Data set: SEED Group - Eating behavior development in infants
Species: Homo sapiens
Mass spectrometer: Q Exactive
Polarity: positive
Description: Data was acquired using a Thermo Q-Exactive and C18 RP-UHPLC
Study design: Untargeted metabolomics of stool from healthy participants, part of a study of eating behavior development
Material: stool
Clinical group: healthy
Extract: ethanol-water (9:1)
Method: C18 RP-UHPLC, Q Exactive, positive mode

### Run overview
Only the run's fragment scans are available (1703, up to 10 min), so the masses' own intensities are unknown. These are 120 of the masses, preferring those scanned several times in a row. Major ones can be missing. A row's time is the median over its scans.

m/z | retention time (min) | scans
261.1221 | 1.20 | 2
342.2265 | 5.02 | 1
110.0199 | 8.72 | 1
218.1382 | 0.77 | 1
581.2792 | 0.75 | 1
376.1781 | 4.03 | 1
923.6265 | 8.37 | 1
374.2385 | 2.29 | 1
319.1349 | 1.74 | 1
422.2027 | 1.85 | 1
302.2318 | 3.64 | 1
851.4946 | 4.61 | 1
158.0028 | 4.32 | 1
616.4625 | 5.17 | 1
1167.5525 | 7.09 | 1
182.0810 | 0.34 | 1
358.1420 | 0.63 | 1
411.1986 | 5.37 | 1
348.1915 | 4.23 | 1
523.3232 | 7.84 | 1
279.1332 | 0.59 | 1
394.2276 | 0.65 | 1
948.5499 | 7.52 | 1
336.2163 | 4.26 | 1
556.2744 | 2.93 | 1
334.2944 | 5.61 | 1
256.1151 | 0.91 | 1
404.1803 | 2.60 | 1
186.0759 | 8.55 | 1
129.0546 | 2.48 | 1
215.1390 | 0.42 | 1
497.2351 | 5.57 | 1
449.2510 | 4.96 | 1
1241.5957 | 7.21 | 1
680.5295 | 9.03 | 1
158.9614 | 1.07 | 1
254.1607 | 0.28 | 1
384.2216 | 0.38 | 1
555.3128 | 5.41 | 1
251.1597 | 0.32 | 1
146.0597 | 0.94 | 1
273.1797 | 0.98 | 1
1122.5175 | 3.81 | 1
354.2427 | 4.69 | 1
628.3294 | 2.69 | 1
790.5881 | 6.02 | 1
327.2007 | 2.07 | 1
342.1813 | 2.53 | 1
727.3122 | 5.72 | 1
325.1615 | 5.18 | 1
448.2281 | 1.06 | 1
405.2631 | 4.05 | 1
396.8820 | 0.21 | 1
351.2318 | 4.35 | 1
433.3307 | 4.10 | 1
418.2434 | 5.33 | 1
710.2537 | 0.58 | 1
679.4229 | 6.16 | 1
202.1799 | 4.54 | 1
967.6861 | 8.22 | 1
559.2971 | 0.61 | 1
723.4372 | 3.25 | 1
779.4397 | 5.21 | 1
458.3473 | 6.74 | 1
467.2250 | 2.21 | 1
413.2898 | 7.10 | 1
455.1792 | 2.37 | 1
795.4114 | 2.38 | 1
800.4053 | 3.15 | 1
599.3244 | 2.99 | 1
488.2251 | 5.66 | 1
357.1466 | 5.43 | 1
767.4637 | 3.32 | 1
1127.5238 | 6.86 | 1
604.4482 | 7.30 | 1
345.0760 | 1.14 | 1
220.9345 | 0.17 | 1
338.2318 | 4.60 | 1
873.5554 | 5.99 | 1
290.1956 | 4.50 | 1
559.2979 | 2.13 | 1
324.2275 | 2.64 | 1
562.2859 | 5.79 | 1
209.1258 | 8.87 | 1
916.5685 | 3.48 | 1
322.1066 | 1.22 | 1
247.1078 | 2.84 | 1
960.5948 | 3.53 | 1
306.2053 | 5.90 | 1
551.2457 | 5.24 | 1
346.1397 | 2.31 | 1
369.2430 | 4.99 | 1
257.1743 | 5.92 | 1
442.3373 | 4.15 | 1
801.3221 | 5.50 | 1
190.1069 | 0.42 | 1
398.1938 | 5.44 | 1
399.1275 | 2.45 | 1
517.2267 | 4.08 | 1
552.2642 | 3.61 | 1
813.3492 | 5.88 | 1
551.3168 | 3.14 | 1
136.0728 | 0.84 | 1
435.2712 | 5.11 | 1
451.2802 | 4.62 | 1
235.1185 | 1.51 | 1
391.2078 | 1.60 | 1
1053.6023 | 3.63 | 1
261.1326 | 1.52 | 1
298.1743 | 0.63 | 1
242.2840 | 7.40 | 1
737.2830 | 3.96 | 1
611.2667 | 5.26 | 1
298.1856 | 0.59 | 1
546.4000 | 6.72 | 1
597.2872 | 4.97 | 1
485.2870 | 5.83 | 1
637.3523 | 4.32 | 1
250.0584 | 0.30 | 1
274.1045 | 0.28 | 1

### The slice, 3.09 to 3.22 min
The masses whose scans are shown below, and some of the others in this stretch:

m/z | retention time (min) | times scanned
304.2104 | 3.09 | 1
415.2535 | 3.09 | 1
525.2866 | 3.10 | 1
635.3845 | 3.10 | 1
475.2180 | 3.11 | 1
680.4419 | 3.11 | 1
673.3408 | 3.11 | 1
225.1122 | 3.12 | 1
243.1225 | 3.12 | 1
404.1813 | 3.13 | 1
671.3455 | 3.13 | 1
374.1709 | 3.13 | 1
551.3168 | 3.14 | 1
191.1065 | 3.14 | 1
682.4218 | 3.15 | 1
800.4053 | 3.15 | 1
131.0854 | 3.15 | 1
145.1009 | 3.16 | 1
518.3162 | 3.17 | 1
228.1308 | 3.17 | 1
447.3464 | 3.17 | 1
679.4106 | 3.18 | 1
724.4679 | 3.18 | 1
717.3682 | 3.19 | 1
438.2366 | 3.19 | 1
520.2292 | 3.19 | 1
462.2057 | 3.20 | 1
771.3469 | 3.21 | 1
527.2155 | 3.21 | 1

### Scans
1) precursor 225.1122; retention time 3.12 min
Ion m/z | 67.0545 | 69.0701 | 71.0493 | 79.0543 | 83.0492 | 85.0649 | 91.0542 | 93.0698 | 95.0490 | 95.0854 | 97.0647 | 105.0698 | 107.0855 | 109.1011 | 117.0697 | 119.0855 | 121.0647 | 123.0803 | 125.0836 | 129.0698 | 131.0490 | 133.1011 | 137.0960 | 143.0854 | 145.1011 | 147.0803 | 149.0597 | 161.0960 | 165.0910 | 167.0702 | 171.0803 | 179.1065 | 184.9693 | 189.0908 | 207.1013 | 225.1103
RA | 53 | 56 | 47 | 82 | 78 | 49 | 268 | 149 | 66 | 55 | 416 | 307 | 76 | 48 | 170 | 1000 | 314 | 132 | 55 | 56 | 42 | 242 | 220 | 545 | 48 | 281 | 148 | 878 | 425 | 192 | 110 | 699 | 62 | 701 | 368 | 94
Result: The ion is C12H17O4+. A better scan would help confirm this.
Annotated peaks: 67.0545 C5H7+; 69.0701 C5H9+; 71.0493 C4H7O+; 79.0543 C6H7+; 83.0492 C5H7O+; 85.0649 C5H9O+; 91.0542 C7H7+; 93.0698 C7H9+; 95.0490 C6H7O+; 95.0854 C7H11+; 97.0647 C6H9O+; 105.0698 C8H9+; 107.0855 C8H11+; 109.1011 C8H13+; 117.0697 C9H9+; 119.0855 C9H11+; 121.0647 C8H9O+; 123.0803 C8H11O+; 129.0698 C10H9+; 131.0490 C9H7O+; 137.0960 C9H13O+; 143.0854 C11H11+; 145.1011 C11H13+; 147.0803 C10H11O+; 149.0597 C9H9O2+; 161.0960 C11H13O+; 165.0910 C10H13O2+; 167.0702 C9H11O3+; 171.0803 C12H11O+; 179.1065 C11H15O2+; 189.0908 C12H13O2+; 207.1013 C12H15O3+; 225.1103 C12H17O4+ (precursor)

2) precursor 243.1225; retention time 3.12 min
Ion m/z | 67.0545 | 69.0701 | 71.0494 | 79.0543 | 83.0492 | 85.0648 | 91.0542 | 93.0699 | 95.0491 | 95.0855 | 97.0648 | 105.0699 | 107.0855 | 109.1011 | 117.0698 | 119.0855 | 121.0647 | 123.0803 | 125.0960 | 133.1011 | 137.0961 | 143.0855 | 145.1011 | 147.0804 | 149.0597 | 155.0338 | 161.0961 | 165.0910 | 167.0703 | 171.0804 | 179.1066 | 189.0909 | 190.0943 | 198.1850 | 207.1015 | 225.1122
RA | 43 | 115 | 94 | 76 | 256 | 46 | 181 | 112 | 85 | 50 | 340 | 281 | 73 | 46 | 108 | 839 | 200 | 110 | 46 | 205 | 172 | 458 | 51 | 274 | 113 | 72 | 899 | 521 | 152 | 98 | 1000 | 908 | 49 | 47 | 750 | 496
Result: The ion is C12H19O5+.
Annotated peaks: 67.0545 C5H7+; 69.0701 C5H9+; 71.0494 C4H7O+; 79.0543 C6H7+; 83.0492 C5H7O+; 85.0648 C5H9O+; 91.0542 C7H7+; 93.0699 C7H9+; 95.0491 C6H7O+; 95.0855 C7H11+; 97.0648 C6H9O+; 105.0699 C8H9+; 107.0855 C8H11+; 109.1011 C8H13+; 117.0698 C9H9+; 119.0855 C9H11+; 121.0647 C8H9O+; 123.0803 C8H11O+; 125.0960 C8H13O+; 137.0961 C9H13O+; 143.0855 C11H11+; 145.1011 C11H13+; 147.0804 C10H11O+; 149.0597 C9H9O2+; 155.0338 C7H7O4+; 161.0961 C11H13O+; 165.0910 C10H13O2+; 167.0703 C9H11O3+; 171.0804 C12H11O+; 179.1066 C11H15O2+; 189.0909 C12H13O2+; 207.1015 C12H15O3+; 225.1122 C12H17O4+

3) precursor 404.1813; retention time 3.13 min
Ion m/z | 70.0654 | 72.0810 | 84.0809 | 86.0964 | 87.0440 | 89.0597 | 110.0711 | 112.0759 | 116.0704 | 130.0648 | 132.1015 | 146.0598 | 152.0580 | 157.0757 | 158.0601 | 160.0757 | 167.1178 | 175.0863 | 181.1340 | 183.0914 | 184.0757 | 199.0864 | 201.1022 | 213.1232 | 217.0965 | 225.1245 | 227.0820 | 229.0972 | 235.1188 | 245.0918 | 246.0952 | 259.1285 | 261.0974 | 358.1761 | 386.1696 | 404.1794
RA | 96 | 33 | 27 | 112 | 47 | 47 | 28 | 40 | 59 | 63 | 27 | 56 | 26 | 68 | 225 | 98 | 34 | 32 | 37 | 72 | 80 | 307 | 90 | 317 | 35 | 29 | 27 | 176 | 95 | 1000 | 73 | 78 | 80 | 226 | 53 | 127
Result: C20H26N3O6+; most likely C20H25N3O6 as [M+H]+. No structure assigned.
Annotated peaks: 70.0654 C4H8N+; 86.0964 C5H12N+; 87.0440 C4H7O2+; 89.0597 C4H9O2+; 116.0704 C5H10NO2+; 130.0648 C9H8N+; 146.0598 C9H8NO+; 157.0757 C10H9N2+; 158.0601 C10H8NO+; 160.0757 C10H10NO+; 183.0914 C12H11N2+; 184.0757 C12H10NO+; 199.0864 C12H11N2O+; 201.1022 C12H13N2O+; 213.1232 C10H17N2O3+; 229.0972 C13H13N2O2+; 245.0918 C13H13N2O3+; 259.1285 C11H19N2O5+; 358.1761 C19H24N3O4+; 386.1696 C20H24N3O5+; 404.1794 C20H26N3O6+ (precursor)

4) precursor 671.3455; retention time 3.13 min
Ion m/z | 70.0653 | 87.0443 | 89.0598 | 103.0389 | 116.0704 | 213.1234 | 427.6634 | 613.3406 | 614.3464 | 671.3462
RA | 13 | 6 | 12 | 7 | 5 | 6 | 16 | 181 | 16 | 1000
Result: Best ion formula, uncertain: C28H56NaO16+. A better scan would help confirm this.
Annotated peaks: 89.0598 C4H9O2+; 671.3462 C28H56NaO16+ (precursor)

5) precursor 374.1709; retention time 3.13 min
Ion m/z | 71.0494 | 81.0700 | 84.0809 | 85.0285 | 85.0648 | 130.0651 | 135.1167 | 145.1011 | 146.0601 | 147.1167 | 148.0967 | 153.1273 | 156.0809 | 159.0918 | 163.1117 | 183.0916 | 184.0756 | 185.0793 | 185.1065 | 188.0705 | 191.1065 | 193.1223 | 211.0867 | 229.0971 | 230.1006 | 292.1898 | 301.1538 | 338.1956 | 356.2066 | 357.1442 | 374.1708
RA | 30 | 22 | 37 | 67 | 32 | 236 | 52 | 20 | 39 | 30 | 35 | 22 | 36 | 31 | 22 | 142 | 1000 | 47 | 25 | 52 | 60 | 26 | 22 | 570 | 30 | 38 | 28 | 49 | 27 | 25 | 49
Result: Ion C19H24N3O5+; neutral C19H23N3O5, RDBE 10; structure open.
Annotated peaks: 85.0285 C4H5O2+; 130.0651 C9H8N+; 135.1167 C10H15+; 183.0916 C12H11N2+; 184.0756 C12H10NO+; 188.0705 C11H10NO2+; 191.1065 C12H15O2+; 229.0971 C13H13N2O2+; 374.1708 C19H24N3O5+ (precursor)

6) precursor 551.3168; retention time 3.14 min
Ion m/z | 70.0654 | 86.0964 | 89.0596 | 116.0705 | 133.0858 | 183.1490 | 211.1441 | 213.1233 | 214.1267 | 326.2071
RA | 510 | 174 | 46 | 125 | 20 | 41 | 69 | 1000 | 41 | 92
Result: C26H43N6O7+; most likely C26H42N6O7 as [M+H]+. No structure assigned. Likely class: Polypeptides.
Annotated peaks: 70.0654 C4H8N+; 86.0964 C5H12N+; 116.0705 C5H10NO2+; 183.1490 C10H19N2O+; 211.1441 C11H19N2O2+; 213.1233 C10H17N2O3+; 326.2071 C16H28N3O4+
Possible structures for C26H42N6O7 [M+H]+ (probability): 8% CC(C)CC(NC(=O)C1CCCN1C(=O)C(N)CCC(N)=O)C(=O)N1CCCC1C(=O)N1CCCC1C(=O)O (in silico); 3% CCC(C)C(NC(=O)C(CCC(N)=O)NC(=O)C1CCCN1)C(=O)N1CCCC1C(=O)N1CCCC1C(=O)O (in silico); 3% CCC(C)C(NC(=O)C1CCCN1C(=O)C(N)CCC(N)=O)C(=O)N1CCCC1C(=O)N1CCCC1C(=O)O (in silico); 86% none of these

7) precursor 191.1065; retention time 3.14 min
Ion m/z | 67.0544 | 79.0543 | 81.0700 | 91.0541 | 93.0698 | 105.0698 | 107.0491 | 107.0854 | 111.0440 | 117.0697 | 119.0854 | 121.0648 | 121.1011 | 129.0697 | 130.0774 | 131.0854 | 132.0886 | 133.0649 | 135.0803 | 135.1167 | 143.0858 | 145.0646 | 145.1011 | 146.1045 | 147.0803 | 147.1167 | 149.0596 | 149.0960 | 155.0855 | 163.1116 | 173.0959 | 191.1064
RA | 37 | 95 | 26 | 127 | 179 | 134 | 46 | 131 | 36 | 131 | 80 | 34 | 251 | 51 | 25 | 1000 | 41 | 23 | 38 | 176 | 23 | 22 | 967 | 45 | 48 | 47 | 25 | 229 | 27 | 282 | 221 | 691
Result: The ion is C12H15O2+.
Annotated peaks: 79.0543 C6H7+; 91.0541 C7H7+; 93.0698 C7H9+; 105.0698 C8H9+; 107.0491 C7H7O+; 107.0854 C8H11+; 117.0697 C9H9+; 119.0854 C9H11+; 121.1011 C9H13+; 129.0697 C10H9+; 131.0854 C10H11+; 135.1167 C10H15+; 145.1011 C11H13+; 147.0803 C10H11O+; 147.1167 C11H15+; 149.0960 C10H13O+; 163.1116 C11H15O+; 173.0959 C12H13O+; 191.1064 C12H15O2+ (precursor)

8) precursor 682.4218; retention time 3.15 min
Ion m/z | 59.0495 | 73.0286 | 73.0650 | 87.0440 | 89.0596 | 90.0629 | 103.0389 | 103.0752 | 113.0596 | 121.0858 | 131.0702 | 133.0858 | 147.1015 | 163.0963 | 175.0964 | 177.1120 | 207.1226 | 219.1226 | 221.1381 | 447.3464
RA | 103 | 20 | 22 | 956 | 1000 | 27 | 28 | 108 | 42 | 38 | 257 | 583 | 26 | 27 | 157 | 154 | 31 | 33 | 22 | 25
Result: C29H64NO16+; most likely C29H60O16 as [M+NH4]+. No structure assigned.
Annotated peaks: 59.0495 C3H7O+; 87.0440 C4H7O2+; 89.0596 C4H9O2+; 103.0752 C5H11O2+; 113.0596 C6H9O2+; 131.0702 C6H11O3+; 175.0964 C8H15O4+; 177.1120 C8H17O4+

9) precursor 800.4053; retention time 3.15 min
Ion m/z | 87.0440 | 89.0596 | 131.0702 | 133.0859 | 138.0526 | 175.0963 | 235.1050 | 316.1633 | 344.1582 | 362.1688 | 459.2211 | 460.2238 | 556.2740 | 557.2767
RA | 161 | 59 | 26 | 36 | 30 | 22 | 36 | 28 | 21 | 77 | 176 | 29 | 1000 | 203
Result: Small ions: 89.0596 C4H9O2+, 87.0440 C4H7O2+.

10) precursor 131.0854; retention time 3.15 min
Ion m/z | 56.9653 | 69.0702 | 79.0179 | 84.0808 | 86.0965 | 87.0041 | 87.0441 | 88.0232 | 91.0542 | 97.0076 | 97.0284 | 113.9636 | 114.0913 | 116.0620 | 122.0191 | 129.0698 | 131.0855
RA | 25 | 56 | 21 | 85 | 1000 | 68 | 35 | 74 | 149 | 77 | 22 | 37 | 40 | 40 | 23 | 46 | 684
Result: Small ions: 91.0542 C7H7+.

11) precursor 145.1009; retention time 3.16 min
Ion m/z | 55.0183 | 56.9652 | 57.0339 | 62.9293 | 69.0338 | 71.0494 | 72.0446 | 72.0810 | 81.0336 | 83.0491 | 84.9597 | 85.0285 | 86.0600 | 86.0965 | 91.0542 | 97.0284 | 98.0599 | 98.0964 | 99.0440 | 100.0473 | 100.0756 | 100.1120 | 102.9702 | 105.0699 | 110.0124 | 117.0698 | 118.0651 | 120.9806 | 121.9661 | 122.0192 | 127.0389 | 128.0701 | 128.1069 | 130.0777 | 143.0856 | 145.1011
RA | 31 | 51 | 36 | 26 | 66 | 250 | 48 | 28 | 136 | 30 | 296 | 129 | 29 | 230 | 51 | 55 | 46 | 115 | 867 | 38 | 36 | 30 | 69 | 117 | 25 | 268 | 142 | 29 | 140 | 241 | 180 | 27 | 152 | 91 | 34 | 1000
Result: Precursor loses C2H4 to 117.0698. Small ions: 117.0698 C9H9+, 105.0699 C8H9+, 91.0542 C7H7+.

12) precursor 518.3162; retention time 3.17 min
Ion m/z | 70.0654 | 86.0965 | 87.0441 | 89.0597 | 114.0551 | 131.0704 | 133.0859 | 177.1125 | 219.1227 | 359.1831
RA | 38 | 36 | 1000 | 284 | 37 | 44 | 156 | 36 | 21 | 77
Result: C22H48NO12+; most likely C22H44O12 as [M+NH4]+. No structure assigned. Likely class: Carboxylic acids and derivatives.
Annotated peaks: 87.0441 C4H7O2+; 89.0597 C4H9O2+; 131.0704 C6H11O3+
Possible structures for C22H44O12 [M+NH4]+ (probability): 21% CC(=O)OCCOCCOCCOCCOCCOCCOCCOCCOCCOCCO (in silico); 3% COC(=O)CCOCCOCCOCCOCCOCCOCCOCCOCCOCCO; 76% none of these

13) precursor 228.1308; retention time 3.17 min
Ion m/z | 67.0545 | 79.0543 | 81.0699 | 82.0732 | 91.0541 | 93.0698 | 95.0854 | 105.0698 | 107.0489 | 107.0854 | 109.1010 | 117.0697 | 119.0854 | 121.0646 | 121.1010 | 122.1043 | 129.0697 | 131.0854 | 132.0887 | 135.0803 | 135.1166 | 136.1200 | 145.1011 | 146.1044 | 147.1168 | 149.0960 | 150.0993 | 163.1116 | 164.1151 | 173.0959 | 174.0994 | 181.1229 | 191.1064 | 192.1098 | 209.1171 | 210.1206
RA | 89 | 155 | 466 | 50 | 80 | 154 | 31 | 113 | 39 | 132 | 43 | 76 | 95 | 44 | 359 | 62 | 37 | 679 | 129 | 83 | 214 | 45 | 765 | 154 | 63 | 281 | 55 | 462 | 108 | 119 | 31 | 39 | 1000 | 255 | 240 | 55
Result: The ion is C12H19O4+. The selected precursor is its M+1 isotope peak.

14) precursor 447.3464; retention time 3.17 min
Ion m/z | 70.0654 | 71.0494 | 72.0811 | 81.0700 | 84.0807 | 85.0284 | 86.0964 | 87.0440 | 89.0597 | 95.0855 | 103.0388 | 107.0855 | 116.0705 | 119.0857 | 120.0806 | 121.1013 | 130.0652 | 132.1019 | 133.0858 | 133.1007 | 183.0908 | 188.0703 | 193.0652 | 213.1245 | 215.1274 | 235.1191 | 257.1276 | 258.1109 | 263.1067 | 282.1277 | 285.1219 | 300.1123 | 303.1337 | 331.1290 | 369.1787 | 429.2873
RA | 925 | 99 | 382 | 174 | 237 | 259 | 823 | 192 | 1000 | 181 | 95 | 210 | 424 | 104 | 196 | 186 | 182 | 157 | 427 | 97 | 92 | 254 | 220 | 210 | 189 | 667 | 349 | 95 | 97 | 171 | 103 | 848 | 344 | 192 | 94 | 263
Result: Small ions: 132.1019 C6H14NO2+, 130.0652 C9H8N+, 121.1013 C9H13+, 120.0806 C8H10N+, 119.0857 C9H11+, 116.0705 C5H10NO2+, 107.0855 C8H11+, 103.0388 C4H7O3+, 95.0855 C7H11+, 89.0597 C4H9O2+, 87.0440 C4H7O2+, 86.0964 C5H12N+, 85.0284 C4H5O2+, 84.0807 C5H10N+, 81.0700 C6H9+, 72.0811 C4H10N+, 71.0494 C4H7O+, 70.0654 C4H8N+.

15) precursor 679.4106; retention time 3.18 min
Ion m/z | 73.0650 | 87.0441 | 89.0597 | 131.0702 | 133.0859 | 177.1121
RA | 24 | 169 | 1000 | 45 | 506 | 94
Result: Likely HO-PEG15-OH, OCCOCCOCCOCCOCCOCCOCCOCCOCCOCCOCCOCCOCCOCCOCCO (C30H62O16, [M+H]+). Likely class: Organooxygen compounds.
Annotated peaks: 87.0441 C4H7O2+; 89.0597 C4H9O2+; 131.0702 C6H11O3+; 177.1121 C8H17O4+
Possible structures for C30H62O16 [M+H]+ (probability): 86% HO-PEG15-OH, OCCOCCOCCOCCOCCOCCOCCOCCOCCOCCOCCOCCOCCOCCOCCO; 14% none of these

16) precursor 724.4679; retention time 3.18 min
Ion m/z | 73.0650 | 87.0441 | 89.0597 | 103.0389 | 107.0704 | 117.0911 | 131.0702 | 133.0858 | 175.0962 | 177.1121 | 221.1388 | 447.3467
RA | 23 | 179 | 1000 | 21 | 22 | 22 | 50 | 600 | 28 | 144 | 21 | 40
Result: Best ion formula, uncertain: C32H70NO16+.
Annotated peaks: 87.0441 C4H7O2+; 89.0597 C4H9O2+; 131.0702 C6H11O3+; 177.1121 C8H17O4+
Possible structures for C32H66O16 [M+NH4]+ (probability): 11% OCCOCCOCCOCCOCCOCCOCCOCCCCOCCOCCOCCOCCOCCOCCOCCO (in silico); 4% CCOCCOCCOCCOCCOCCOCCOCCOCCOCCOCCOCCOCCOCCOCCOCCO; 85% none of these

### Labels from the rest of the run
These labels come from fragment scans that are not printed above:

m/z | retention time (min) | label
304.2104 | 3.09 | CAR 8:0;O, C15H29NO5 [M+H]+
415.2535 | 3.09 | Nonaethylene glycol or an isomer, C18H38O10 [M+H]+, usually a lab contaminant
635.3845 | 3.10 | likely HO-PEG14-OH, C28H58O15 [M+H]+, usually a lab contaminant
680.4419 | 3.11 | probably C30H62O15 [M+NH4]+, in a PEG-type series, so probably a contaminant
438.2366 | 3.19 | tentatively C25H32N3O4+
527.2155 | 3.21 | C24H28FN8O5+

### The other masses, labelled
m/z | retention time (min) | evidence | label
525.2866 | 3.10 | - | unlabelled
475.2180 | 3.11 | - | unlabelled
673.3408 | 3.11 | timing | probably [M+K]+ of the molecule that gives 635.3845 (likely HO-PEG14-OH), usually a lab contaminant
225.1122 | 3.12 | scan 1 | probably C12H17O4+
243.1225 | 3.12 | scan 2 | C12H19O5+
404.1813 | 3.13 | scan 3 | probably C20H25N3O6 [M+H]+
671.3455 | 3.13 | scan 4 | tentatively C28H56NaO16+
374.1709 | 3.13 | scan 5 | C19H24N3O5+
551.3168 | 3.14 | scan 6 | probably C26H42N6O7 [M+H]+
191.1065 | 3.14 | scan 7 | C12H15O2+
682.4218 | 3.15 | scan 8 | probably C29H60O16 [M+NH4]+
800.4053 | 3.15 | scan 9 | unlabelled
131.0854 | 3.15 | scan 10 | unlabelled
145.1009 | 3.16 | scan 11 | unlabelled
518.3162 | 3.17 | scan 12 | probably C22H44O12 [M+NH4]+
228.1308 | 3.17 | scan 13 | perhaps an isotope peak of C12H19O4+
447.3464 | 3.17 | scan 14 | unlabelled
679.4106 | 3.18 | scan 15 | likely HO-PEG15-OH, C30H62O16 [M+H]+, usually a lab contaminant
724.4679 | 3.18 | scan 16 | tentatively C32H70NO16+, in a PEG-type series, so probably a contaminant
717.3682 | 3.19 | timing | probably [M+K]+ of the molecule that gives 679.4106 (likely HO-PEG15-OH), usually a lab contaminant
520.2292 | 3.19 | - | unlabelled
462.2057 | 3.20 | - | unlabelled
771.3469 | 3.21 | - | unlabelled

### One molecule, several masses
- At 3.10 min, 2 masses probably come from one molecule, likely HO-PEG14-OH (C28H58O15), usually a lab contaminant: 635.3845 [M+H]+ and 673.3408 [M+K]+.
- At 3.18 min, 2 masses probably come from one molecule, likely HO-PEG15-OH (C30H62O16), usually a lab contaminant: 679.4106 [M+H]+ and 717.3682 [M+K]+.